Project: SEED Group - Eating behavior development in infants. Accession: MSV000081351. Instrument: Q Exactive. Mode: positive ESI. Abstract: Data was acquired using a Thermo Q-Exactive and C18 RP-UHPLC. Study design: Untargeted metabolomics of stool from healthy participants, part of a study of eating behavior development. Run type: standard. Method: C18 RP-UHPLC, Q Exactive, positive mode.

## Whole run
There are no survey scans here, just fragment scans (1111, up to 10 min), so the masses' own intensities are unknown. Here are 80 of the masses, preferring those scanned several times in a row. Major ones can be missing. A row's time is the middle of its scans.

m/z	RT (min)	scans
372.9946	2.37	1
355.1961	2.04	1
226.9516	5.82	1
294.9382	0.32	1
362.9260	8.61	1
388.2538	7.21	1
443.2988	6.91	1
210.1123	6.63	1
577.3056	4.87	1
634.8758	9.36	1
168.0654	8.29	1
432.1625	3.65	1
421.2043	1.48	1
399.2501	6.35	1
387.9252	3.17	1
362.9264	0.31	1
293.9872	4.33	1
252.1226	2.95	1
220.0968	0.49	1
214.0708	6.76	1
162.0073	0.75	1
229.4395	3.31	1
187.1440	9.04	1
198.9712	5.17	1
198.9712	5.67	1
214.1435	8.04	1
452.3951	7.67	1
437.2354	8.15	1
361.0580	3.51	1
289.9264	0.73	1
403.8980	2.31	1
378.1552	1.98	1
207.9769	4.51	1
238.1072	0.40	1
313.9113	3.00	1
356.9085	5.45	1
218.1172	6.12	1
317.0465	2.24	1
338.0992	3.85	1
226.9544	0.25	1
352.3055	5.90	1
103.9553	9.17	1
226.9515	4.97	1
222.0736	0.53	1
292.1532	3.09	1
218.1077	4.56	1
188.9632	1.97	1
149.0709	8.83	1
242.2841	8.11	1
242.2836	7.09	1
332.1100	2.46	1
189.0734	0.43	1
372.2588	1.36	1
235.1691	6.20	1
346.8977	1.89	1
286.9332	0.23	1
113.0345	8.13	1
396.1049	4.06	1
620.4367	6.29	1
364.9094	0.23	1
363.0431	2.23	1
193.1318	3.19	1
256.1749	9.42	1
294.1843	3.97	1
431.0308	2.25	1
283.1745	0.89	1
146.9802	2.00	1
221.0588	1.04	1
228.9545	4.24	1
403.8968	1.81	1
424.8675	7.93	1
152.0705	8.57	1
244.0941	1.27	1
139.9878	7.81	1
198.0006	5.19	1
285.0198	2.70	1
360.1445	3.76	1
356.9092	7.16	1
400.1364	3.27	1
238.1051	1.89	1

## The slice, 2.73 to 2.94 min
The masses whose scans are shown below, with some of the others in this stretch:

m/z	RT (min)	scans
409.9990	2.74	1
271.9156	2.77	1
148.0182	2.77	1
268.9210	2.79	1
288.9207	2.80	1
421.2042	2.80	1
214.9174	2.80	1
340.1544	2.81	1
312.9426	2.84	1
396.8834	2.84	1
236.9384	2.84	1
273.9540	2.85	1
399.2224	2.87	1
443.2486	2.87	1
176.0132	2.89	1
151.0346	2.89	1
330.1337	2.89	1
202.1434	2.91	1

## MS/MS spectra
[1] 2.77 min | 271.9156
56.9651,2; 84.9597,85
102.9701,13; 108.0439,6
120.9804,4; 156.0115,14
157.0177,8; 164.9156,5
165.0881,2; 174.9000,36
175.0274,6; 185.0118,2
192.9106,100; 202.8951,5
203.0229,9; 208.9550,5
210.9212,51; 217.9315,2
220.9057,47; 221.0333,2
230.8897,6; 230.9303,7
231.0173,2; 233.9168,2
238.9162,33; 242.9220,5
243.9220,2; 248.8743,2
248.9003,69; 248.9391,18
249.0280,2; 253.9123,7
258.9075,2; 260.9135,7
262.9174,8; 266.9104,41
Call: Reads as inorganic or metal-containing ion. Estimated probability 0.80.

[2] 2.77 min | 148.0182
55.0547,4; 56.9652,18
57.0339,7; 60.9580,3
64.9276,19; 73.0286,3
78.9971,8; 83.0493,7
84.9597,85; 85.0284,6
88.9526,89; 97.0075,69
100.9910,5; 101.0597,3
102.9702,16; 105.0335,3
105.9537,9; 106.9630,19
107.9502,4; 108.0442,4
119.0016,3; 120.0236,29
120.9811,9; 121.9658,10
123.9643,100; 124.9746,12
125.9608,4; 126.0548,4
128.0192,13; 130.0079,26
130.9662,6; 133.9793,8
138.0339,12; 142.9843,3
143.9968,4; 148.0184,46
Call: Losses from the precursor: H2O to 130.0079, CO to 120.0236. Low-mass fragments fit 85.0284 C4H5O2+, 83.0493 C5H7O+, 57.0339 C3H5O+. Formula: undetermined. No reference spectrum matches.

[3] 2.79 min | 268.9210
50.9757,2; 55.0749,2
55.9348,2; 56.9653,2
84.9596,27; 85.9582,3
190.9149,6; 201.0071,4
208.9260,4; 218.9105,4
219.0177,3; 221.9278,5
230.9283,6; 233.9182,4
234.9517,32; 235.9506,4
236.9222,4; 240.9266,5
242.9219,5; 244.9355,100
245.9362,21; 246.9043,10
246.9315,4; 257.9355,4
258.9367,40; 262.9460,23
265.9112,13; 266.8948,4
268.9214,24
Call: Reads as inorganic or metal-containing ion. Estimated probability 0.80.

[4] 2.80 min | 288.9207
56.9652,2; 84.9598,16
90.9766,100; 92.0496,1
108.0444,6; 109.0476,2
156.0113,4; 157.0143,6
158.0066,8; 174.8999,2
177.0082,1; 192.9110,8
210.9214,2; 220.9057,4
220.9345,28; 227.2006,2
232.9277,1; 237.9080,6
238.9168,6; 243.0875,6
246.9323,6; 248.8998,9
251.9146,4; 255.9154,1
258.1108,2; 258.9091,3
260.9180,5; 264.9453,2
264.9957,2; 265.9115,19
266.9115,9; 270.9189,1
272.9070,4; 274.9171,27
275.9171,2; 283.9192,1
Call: Reads as inorganic or metal-containing ion. Estimated probability 0.80.

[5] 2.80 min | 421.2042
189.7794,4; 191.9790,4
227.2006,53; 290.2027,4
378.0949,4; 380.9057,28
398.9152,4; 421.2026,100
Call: Likely formula C17H34O10 ([M+Na]+, ion C17H34NaO10+). Estimated probability 0.77. Class: Carboxylic acids and derivatives. Another ion of the same compound would help confirm this.

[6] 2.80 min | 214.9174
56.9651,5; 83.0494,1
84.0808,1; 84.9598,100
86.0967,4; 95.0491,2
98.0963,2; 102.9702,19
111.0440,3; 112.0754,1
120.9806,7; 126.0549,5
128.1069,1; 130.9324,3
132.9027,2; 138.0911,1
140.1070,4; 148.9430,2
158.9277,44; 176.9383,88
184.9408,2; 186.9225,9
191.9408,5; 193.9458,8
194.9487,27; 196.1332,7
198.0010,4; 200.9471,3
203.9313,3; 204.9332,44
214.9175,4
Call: Reads as inorganic or metal-containing ion. Estimated probability 0.80.

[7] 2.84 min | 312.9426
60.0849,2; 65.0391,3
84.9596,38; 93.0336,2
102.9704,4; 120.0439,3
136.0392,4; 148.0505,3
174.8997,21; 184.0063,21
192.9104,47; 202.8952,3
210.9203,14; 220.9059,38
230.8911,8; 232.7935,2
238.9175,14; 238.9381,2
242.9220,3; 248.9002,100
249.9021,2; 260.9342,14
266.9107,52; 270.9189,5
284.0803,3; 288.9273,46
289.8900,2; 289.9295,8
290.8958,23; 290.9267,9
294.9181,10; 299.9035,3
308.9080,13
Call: Reads as inorganic or metal-containing ion. Estimated probability 0.80.

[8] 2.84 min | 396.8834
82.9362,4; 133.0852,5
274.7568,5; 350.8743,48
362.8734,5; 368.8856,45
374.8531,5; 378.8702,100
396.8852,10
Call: Reads as inorganic or metal-containing ion. Estimated probability 0.80.

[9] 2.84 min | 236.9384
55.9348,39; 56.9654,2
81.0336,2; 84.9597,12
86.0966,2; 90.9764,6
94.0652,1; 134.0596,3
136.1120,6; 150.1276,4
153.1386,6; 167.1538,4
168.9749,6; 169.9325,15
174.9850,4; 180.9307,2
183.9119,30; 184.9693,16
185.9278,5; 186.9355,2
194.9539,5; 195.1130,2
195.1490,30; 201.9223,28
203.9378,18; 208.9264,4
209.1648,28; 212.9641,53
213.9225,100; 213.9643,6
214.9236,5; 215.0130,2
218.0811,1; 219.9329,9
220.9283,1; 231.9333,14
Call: Reads as inorganic or metal-containing ion. Estimated probability 0.80.

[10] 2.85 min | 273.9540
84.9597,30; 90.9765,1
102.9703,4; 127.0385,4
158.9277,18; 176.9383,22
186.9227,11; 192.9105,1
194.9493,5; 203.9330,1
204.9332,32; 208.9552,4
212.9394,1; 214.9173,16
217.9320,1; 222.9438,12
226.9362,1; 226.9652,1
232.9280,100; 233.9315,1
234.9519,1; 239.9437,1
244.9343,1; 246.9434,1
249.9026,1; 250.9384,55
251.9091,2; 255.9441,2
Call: Reads as inorganic or metal-containing ion. Estimated probability 0.80.

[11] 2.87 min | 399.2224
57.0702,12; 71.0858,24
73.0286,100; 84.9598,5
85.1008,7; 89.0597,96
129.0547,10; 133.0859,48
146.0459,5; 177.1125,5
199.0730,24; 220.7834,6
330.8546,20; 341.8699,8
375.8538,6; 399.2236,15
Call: Assigned product ions: 133.0859 C6H13O3+, 129.0547 C6H9O3+, 89.0597 C4H9O2+, 73.0286 C3H5O2+, 71.0858 C5H11+, 57.0702 C4H9+. Likely formula C17H34O10 ([M+H]+, ion C17H35O10+). Estimated probability 0.90.
Structure candidates for C17H34O10 [M+H]+, most likely first:
O=COCCOCCOCCOCCOCCOCCOCCOCCO (in silico): 0.17
O=C(O)CCOCCOCCOCCOCCOCCOCCOCCO: 0.15
other: 0.68

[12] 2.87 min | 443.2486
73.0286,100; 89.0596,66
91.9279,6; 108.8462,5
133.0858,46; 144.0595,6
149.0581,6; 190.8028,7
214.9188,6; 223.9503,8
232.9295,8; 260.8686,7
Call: Fragments: 133.0858 C6H13O3+, 89.0596 C4H9O2+, 73.0286 C3H5O2+. Likely formula C19H38O11 ([M+H]+, ion C19H39O11+). Estimated probability 0.74.
Structure candidates for C19H38O11 [M+H]+, most likely first:
O=COCCOCCOCCOCCOCCOCCOCCOCCOCCO (in silico): 0.17
O=C(O)CCOCCOCCOCCOCCOCCOCCOCCOCCO: 0.05
other: 0.78

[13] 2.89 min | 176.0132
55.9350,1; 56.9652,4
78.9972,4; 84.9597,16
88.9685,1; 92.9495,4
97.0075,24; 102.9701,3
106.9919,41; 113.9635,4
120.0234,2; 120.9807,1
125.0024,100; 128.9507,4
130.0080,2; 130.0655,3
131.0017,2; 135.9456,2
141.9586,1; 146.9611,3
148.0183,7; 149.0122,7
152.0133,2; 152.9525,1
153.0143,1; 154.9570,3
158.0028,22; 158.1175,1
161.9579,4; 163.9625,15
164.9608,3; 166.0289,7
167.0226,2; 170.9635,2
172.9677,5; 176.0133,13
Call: Probably not a sample metabolite as such: calcium adduct ion, CaC6H6N3O+. Estimated probability 0.83.

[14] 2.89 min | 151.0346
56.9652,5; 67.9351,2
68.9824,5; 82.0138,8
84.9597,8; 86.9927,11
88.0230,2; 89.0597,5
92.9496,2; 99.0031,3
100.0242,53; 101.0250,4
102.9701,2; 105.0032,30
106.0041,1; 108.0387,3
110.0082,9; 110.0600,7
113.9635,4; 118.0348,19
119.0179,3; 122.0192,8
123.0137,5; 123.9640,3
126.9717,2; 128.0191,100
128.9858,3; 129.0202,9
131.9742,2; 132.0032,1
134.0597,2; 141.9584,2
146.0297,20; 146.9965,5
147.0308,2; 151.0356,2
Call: Probably not a sample metabolite as such: magnesium adduct ion, MgC5H7N2O2+. A better scan would help confirm this. Estimated probability 0.75.

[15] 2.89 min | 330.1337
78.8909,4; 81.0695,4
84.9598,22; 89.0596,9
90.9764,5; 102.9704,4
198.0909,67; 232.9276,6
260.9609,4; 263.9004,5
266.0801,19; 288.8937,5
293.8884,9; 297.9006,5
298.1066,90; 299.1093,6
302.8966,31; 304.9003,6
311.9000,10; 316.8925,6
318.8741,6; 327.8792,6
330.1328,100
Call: Losses from the precursor: C5H8O4 to 198.0909. Low-mass fragments fit 89.0596 C4H9O2+. Formula: undetermined. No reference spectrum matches.

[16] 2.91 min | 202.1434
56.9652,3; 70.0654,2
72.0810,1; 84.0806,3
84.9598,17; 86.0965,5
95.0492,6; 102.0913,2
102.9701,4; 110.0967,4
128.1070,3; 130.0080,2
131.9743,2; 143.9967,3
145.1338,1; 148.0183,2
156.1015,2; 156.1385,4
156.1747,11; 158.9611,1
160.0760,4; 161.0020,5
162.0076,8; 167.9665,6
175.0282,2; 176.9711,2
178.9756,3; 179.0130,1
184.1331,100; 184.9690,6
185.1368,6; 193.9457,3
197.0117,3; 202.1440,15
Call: Losses from the precursor: H2O to 184.1331. Fragments: 184.1331 C10H18NO2+, 95.0492 C6H7O+, 86.0965 C5H12N+. Best ion formula, uncertain: C10H20NO3+. Estimated probability 0.88.

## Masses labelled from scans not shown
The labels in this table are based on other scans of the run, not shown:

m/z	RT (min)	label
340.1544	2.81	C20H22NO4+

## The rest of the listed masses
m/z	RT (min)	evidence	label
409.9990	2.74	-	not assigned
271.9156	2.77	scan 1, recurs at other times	probably an inorganic or metal-containing ion (perhaps background, or a peak's tail)
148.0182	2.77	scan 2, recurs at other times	not assigned (perhaps background, or a peak's tail)
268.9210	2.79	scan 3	probably an inorganic or metal-containing ion
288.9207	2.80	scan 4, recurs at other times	probably an inorganic or metal-containing ion (perhaps background, or a peak's tail)
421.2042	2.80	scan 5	probably C17H34O10 [M+Na]+
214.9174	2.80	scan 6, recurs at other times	probably an inorganic or metal-containing ion (perhaps background, or a peak's tail)
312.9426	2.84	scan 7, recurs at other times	probably an inorganic or metal-containing ion (perhaps background, or a peak's tail)
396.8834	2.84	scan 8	probably an inorganic or metal-containing ion
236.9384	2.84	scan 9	probably an inorganic or metal-containing ion
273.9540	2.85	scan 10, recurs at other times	probably an inorganic or metal-containing ion (perhaps background, or a peak's tail)
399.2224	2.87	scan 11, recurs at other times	probably C17H34O10 [M+H]+ (perhaps background, or a peak's tail)
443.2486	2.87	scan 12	probably C19H38O11 [M+H]+
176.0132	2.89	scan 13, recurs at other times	probably a calcium adduct ion (perhaps background, or a peak's tail)
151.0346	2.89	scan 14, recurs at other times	probably a magnesium adduct ion (perhaps background, or a peak's tail)
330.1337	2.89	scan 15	not assigned
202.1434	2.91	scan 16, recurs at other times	tentatively C10H20NO3+ (perhaps background, or a peak's tail)